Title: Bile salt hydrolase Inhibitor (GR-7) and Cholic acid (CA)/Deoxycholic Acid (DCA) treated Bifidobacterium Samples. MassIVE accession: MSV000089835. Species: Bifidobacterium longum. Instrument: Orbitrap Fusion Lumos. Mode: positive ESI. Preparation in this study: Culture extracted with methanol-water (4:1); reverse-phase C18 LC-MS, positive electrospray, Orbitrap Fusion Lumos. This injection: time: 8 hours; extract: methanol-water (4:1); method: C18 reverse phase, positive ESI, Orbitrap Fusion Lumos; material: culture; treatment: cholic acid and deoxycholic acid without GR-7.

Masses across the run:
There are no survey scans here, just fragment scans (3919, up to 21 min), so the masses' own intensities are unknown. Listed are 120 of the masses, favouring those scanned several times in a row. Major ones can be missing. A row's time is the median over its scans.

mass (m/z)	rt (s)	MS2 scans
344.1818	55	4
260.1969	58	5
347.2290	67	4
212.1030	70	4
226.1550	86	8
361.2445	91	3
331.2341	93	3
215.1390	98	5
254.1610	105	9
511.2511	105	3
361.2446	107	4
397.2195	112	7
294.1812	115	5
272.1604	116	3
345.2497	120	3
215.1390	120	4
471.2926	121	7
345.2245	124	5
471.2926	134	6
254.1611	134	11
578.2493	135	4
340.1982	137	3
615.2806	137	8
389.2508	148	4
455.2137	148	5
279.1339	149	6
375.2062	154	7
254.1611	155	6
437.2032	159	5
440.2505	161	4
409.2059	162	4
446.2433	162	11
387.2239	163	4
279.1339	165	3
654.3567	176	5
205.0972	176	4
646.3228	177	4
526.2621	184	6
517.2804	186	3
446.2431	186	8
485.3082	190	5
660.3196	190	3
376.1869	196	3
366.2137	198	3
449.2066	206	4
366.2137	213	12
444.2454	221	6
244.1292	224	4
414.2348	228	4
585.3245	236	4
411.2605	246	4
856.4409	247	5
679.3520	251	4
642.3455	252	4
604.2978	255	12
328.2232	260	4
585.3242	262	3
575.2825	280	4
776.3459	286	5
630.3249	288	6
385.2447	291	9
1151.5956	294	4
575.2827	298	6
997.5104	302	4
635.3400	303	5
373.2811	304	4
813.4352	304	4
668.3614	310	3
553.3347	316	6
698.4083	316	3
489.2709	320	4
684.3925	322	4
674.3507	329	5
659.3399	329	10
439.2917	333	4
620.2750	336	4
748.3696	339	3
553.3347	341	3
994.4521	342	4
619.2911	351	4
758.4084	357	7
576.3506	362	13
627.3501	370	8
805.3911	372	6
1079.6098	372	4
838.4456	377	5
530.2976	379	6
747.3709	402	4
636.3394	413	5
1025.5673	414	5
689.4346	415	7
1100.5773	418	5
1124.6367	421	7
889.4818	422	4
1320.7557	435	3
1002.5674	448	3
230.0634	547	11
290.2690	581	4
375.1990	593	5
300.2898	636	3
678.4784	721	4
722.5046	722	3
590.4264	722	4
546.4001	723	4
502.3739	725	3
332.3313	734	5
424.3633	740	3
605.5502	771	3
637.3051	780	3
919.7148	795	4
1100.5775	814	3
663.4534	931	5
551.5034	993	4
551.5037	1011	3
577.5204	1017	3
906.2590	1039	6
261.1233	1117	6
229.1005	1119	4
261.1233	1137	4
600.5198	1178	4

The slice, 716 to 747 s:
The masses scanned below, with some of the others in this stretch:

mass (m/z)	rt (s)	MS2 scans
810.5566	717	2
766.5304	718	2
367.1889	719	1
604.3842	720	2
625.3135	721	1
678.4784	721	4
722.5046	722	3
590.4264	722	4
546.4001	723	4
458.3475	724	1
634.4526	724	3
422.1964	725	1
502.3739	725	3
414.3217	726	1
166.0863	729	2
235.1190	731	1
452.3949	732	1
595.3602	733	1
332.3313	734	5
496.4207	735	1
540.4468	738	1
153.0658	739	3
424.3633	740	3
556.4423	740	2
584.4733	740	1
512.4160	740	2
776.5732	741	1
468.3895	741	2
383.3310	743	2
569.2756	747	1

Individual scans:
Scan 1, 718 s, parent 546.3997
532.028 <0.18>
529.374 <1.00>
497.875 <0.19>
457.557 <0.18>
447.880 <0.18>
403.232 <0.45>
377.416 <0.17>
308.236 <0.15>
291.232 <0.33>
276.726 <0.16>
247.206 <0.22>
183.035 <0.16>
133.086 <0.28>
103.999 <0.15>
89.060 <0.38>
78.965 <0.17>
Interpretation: Tentative composition C29H56NO8+.
Possible structures for C29H52O8 [M+NH4]+ (probability): CCCCCCCCCc1ccc(OCCOCCOCCOCCOCCOCCOCCO)cc1: 37%; CCCCCCCCCc1ccccc1OCCOCCOCCOCCOCCOCCOCCO: 4%; CC(C)CCCCCCc1ccccc1OCCOCCOCCOCCOCCOCCOCCO: 3%; not listed: 56%
Annotated peaks: 529.374 C29H53O8+; 403.232 C20H35O8+; 291.232 C19H31O2+; 247.206 C17H27O+

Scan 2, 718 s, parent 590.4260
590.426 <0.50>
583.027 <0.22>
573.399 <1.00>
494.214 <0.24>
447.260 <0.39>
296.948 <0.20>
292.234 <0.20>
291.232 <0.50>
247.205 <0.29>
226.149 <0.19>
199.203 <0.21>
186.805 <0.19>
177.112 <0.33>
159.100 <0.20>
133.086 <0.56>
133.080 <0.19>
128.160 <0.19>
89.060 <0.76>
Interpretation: Tentatively CCCCCCCCCc1ccc(OCCOCCOCCOCCOCCOCCOCCOCCO)cc1 (C31H56O9, [M+NH4]+).
Possible structures for C31H56O9 [M+NH4]+ (probability): CCCCCCCCCc1ccc(OCCOCCOCCOCCOCCOCCOCCOCCO)cc1: 66%; not listed: 34%
Annotated peaks: 590.426 precursor; 573.399 C31H57O9+; 447.260 C22H39O9+; 291.232 C19H31O2+; 247.205 C17H27O+

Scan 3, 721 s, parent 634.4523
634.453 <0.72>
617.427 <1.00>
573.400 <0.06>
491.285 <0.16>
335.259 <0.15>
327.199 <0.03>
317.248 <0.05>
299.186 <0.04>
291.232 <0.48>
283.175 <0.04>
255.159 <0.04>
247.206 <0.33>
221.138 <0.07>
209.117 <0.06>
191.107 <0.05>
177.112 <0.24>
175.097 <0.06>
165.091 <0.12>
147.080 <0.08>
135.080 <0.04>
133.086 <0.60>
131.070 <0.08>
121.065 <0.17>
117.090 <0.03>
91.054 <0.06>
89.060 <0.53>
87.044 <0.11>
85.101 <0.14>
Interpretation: Level 3: C33H60O10 | [M+NH4]+ | Nonoxynol-9 or isomer | CCCCCCCCCc1ccc(OCCOCCOCCOCCOCCOCCOCCOCCOCCO)cc1.
Annotated peaks: 634.453 precursor; 617.427 C33H61O10+; 491.285 C24H43O10+; 335.259 C21H35O3+; 291.232 C19H31O2+; 247.206 C17H27O+; 221.138 C10H21O5+; 209.117 C12H17O3+; 191.107 C12H15O2+; 177.112 C8H17O4+; 175.097 C8H15O4+; 165.091 C10H13O2+; 147.080 C10H11O+; 135.080 C9H11O+; 133.086 C6H13O3+; 131.070 C6H11O3+; 121.065 C8H9O+; 91.054 C7H7+; 89.060 C4H9O2+; 87.044 C4H7O2+; 85.101 C6H13+

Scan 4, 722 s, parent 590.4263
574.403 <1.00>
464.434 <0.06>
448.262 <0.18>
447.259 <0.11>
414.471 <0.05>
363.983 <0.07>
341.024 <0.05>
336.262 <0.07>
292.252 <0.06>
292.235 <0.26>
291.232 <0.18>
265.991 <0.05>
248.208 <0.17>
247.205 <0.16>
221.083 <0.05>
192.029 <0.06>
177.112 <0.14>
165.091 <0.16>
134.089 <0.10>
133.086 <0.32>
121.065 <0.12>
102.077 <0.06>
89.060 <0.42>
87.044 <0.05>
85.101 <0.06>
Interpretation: Tentative composition C31H60NO9+.

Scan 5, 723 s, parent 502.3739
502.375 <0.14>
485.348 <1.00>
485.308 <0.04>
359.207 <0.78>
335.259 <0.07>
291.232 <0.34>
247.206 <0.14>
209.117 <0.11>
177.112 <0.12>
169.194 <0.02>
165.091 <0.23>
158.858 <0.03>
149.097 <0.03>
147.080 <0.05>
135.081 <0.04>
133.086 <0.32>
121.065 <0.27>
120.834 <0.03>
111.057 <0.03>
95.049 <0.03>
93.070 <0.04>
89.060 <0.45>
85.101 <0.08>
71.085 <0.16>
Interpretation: C27H52NO7+; most likely C27H48O7 as [M+NH4]+. No structure assigned.
Possible structures for C27H48O7 [M+NH4]+ (probability): CCCCCCC(C)(C)c1ccc(OCCOCCOCCOCCOCCOCCO)cc1: 13%; CCCCCCCCCc1ccc(OCCOCCOCCOCCOCCOCCO)cc1: 12%; not listed: 75%
Annotated peaks: 502.375 precursor; 485.348 C27H49O7+; 359.207 C18H31O7+; 247.206 C17H27O+; 209.117 C12H17O3+; 165.091 C10H13O2+; 147.080 C10H11O+; 121.065 C8H9O+; 93.070 C7H9+; 85.101 C6H13+; 71.085 C5H11+

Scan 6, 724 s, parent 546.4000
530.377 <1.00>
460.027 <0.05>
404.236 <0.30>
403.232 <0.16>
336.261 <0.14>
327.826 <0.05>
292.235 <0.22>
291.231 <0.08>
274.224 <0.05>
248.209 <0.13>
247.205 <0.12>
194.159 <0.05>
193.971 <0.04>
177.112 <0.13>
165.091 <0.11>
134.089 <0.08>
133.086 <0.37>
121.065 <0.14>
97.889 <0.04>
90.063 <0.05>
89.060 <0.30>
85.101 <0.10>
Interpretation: C29H56NO8+; most likely C29H52O8 as [M+NH4]+. No structure assigned.

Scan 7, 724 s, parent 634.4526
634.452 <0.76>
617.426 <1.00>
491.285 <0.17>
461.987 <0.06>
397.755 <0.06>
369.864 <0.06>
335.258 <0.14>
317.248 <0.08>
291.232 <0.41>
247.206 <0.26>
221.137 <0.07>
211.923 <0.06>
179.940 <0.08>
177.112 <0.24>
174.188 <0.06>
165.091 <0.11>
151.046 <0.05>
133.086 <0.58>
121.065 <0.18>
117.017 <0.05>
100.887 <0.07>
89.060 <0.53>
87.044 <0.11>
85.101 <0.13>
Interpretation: Tentative: Nonoxynol-9 (C33H60O10, [M+NH4]+), CCCCCCCCCc1ccc(OCCOCCOCCOCCOCCOCCOCCOCCOCCO)cc1, or a close isomer.
Annotated peaks: 634.452 precursor; 617.426 C33H61O10+; 491.285 C24H43O10+; 335.258 C21H35O3+; 291.232 C19H31O2+; 247.206 C17H27O+; 221.137 C10H21O5+; 177.112 C8H17O4+; 165.091 C10H13O2+; 133.086 C6H13O3+; 121.065 C8H9O+; 89.060 C4H9O2+; 87.044 C4H7O2+; 85.101 C6H13+

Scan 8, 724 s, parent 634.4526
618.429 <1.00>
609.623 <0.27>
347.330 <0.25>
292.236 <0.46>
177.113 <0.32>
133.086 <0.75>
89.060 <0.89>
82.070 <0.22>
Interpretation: The ion is C33H64NO10+.
Annotated peaks: 347.330 C24H43O+; 177.113 C8H17O4+; 133.086 C6H13O3+; 89.060 C4H9O2+

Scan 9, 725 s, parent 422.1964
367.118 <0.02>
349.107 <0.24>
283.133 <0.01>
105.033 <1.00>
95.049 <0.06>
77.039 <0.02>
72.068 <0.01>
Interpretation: Tentative composition C25H28NO5+.
Annotated peaks: 349.107 C21H17O5+; 105.033 C7H5O+; 95.049 C6H7O+

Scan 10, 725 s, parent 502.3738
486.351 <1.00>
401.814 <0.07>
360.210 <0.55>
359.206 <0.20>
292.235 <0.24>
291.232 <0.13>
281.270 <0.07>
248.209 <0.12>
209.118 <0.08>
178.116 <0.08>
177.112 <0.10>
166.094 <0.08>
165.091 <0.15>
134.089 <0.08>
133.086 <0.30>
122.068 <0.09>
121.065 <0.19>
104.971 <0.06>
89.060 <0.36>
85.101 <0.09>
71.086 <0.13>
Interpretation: C27H52NO7+; most likely C27H48O7 as [M+NH4]+. No structure assigned.

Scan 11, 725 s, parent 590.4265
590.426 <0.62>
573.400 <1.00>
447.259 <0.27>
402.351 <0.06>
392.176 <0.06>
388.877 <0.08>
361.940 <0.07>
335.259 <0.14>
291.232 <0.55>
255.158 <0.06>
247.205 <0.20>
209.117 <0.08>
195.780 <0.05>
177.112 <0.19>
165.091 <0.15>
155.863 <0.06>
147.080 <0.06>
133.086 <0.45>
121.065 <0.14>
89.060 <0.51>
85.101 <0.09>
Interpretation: Tentatively CCCCCCCCCc1ccc(OCCOCCOCCOCCOCCOCCOCCOCCO)cc1 (C31H56O9, [M+NH4]+). This scan alone may not settle the call.
Possible structures for C31H56O9 [M+NH4]+ (probability): CCCCCCCCCc1ccc(OCCOCCOCCOCCOCCOCCOCCOCCO)cc1: 65%; not listed: 35%
Annotated peaks: 590.426 precursor; 573.400 C31H57O9+; 447.259 C22H39O9+; 291.232 C19H31O2+; 255.158 C14H23O4+; 247.205 C17H27O+; 209.117 C12H17O3+; 165.091 C10H13O2+; 147.080 C10H11O+; 121.065 C8H9O+; 85.101 C6H13+

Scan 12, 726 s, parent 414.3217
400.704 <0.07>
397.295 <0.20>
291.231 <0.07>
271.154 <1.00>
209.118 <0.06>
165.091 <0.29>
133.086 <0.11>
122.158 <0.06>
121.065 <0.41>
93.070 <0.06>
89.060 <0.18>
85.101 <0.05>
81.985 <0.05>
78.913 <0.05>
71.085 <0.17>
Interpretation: The ion is C23H44NO5+.
Annotated peaks: 397.295 C23H41O5+; 271.154 C14H23O5+; 209.118 C12H17O3+; 165.091 C10H13O2+; 121.065 C8H9O+; 93.070 C7H9+; 85.101 C6H13+; 71.085 C5H11+

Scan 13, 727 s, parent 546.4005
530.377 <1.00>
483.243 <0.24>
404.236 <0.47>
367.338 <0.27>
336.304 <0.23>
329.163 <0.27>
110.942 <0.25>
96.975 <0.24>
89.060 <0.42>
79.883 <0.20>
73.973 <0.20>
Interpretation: The ion is C29H56NO8+. This scan alone may not settle the call.

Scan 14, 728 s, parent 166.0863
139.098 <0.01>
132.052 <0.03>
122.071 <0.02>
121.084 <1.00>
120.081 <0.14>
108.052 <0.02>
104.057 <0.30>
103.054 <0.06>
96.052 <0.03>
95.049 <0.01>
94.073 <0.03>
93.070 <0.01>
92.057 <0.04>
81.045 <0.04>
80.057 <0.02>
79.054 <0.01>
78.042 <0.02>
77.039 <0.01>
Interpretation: The ion is C9H12NO2+. Some main peaks are unassigned, so the spectrum may be mixed.

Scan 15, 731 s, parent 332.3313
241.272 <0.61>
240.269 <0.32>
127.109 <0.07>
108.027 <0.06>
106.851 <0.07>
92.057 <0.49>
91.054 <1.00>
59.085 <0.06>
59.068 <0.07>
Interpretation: [M]+ of C23H42N: Benzyl-dimethyl-tetradecylammonium, CCCCCCCCCCCCCC[N+](C)(C)Cc1ccccc1, or an isomer much like it.
Annotated peaks: 240.269 C16H34N+; 91.054 C7H7+; 59.085 C4H11+

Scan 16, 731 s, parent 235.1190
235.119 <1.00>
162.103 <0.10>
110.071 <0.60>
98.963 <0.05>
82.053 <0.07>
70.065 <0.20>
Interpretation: [M+H]+ of C11H14N4O2; probably Cyclo(his-pro), O=C1C(Cc2cnc[nH]2)N=C(O)C2CCCN12 or a near isomer. Class: Carboxylic acids and derivatives.
Possible structures for C11H14N4O2 [M+H]+ (probability): Cyclo(his-pro), O=C1C(Cc2cnc[nH]2)N=C(O)C2CCCN12: 43%; not listed: 57%
Annotated peaks: 235.119 precursor; 162.103 C9H12N3+; 110.071 C5H8N3+; 70.065 C4H8N+

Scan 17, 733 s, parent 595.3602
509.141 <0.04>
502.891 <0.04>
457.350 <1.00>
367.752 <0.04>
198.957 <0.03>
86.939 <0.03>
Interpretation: Tentative formulas, best first: C34H52NaO7+ 0.09. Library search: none.

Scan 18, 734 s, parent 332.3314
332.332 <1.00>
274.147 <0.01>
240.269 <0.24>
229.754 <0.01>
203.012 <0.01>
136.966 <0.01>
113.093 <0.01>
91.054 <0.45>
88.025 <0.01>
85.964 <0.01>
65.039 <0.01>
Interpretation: The ion is C23H42N+.
Annotated peaks: 332.332 precursor; 240.269 C16H34N+; 91.054 C7H7+

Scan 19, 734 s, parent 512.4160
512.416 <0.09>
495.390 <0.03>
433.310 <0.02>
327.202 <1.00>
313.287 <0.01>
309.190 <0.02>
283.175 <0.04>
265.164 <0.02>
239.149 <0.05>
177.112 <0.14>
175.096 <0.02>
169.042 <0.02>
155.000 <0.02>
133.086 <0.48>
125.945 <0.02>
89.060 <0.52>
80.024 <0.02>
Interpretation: C26H58NO8+; most likely C26H54O8 as [M+NH4]+. No structure assigned.
Possible structures for C26H54O8 [M+NH4]+ (probability): Dodecylheptaglycol, CCCCCCCCCCCCOCCOCCOCCOCCOCCOCCOCCO: 18%; CCCCCCCCCCC(C)OCCOCCOCCOCCOCCOCCOCCO (in silico): 7%; CCCCCCCC(CCCC)OCCOCCOCCOCCOCCOCCOCCO: 6%; not listed: 69%
Annotated peaks: 512.416 precursor; 327.202 C14H31O8+; 239.149 C10H23O6+; 177.112 C8H17O4+; 133.086 C6H13O3+; 89.060 C4H9O2+

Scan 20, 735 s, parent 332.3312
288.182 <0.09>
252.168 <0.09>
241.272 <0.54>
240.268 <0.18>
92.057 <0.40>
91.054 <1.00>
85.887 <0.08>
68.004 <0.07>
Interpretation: [M]+ of C23H42N: Benzyl-dimethyl-tetradecylammonium, CCCCCCCCCCCCCC[N+](C)(C)Cc1ccccc1, or an isomer much like it.
Annotated peaks: 240.268 C16H34N+; 91.054 C7H7+

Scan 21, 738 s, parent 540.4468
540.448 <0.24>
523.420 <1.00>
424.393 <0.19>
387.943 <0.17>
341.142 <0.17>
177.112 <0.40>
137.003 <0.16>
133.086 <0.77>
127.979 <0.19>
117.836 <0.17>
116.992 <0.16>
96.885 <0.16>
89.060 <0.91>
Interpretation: Tentative composition C28H62NO8+.
Possible structures for C28H58O8 [M+NH4]+ (probability): CCCCCCCCCCCCCCOCCOCCOCCOCCOCCOCCOCCO: 34%; not listed: 66%
Annotated peaks: 540.448 precursor; 523.420 C28H59O8+

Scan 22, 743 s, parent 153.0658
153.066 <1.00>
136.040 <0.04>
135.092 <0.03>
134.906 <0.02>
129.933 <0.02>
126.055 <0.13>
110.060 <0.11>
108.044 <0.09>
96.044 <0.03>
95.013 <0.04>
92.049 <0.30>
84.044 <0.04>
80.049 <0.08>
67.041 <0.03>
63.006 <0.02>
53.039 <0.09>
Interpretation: Level 3: C7H8N2O2 | [M+H]+ | Cn1ccc(=O)c(C(=N)O)c1 or isomer.
Annotated peaks: 153.066 precursor; 136.040 C7H6NO2+; 108.044 C6H6NO+; 95.013 C5H3O2+; 92.049 C6H6N+; 84.044 C4H6NO+; 80.049 C5H6N+; 53.039 C4H5+

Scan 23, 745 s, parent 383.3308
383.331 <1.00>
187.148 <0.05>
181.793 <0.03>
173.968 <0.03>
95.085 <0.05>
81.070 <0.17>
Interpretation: The ion is C27H43O+. Class: Steroids and steroid derivatives.
Possible structures for C27H42O [M+H]+ (probability): 3,5-cholestadien-7-one, CC(C)CCCC(C)C1CCC2C3C(=O)C=C4C=CCCC4(C)C3CCC12C: 41%; CC(C)CCCC(C)C1CCC2C3C(C=O)=C4C=CCCC4(C)C3CCC12C: 17%; CC(C)CCCC(C)C1CCC2C3CC(=O)C4=CC=CCC4(C)C3CCC12C: 3%; not listed: 39%
Annotated peaks: 383.331 precursor; 187.148 C14H19+; 95.085 C7H11+; 81.070 C6H9+

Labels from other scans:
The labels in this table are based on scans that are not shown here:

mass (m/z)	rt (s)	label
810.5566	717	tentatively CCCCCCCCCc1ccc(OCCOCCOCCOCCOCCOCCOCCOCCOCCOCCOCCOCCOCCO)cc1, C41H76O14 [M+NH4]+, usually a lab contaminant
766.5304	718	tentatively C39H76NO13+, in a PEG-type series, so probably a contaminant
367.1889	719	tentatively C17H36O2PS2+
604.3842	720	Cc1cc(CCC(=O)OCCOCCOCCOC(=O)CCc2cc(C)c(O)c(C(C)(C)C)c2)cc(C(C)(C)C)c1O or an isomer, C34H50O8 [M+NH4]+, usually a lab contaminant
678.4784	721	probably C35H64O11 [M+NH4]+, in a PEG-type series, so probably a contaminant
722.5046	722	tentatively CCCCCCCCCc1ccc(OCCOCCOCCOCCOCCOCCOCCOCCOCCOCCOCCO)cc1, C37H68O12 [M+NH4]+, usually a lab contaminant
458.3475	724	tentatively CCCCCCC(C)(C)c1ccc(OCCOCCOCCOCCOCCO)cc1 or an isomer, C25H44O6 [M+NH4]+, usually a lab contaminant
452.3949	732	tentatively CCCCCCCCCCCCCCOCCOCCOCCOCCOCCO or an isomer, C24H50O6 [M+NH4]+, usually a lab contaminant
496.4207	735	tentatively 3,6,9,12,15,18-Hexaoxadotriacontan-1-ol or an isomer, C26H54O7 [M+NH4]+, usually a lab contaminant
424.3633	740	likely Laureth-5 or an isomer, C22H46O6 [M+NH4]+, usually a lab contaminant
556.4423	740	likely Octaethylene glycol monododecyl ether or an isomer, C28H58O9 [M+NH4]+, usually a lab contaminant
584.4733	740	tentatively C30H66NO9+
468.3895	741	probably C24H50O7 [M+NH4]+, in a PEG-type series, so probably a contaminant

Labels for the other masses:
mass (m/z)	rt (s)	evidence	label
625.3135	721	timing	probably [M+K]+ of the molecule that gives 604.3842 (C34H50O8), usually a lab contaminant
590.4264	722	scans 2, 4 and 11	tentatively CCCCCCCCCc1ccc(OCCOCCOCCOCCOCCOCCOCCOCCO)cc1, C31H56O9 [M+NH4]+, usually a lab contaminant
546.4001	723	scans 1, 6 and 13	probably C29H52O8 [M+NH4]+, in a PEG-type series, so probably a contaminant
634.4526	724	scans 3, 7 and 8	tentatively Nonoxynol-9 or an isomer, C33H60O10 [M+NH4]+, usually a lab contaminant
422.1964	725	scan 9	tentatively C25H28NO5+
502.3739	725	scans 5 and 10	probably C27H48O7 [M+NH4]+, in a PEG-type series, so probably a contaminant
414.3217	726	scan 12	C23H44NO5+, in a PEG-type series, so probably a contaminant
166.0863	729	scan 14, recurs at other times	probably C9H12NO2+ (the spectrum may be mixed) (perhaps background, or a peak's tail)
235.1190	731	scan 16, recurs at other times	likely Cyclo(his-pro) or an isomer, C11H14N4O2 [M+H]+ (perhaps background, or a peak's tail)
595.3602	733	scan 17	unassigned
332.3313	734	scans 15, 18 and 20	Benzyl-dimethyl-tetradecylammonium or an isomer, C23H42N [M]+, usually a lab contaminant
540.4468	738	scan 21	tentatively C28H62NO8+
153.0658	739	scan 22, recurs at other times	tentatively Cn1ccc(=O)c(C(=N)O)c1 or an isomer, C7H8N2O2 [M+H]+ (perhaps background, or a peak's tail)
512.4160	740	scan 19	probably C26H54O8 [M+NH4]+, in a PEG-type series, so probably a contaminant
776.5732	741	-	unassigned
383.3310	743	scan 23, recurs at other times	C27H43O+ (perhaps background, or a peak's tail)
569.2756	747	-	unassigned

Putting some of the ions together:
- At 720 s, 2 masses probably come from one molecule, Cc1cc(CCC(=O)OCCOCCOCCOC(=O)CCc2cc(C)c(O)c(C(C)(C)C)c2)cc(C(C)(C)C)c1O or an isomer (C34H50O8), usually a lab contaminant: 604.3842 [M+NH4]+ and 625.3135 [M+K]+.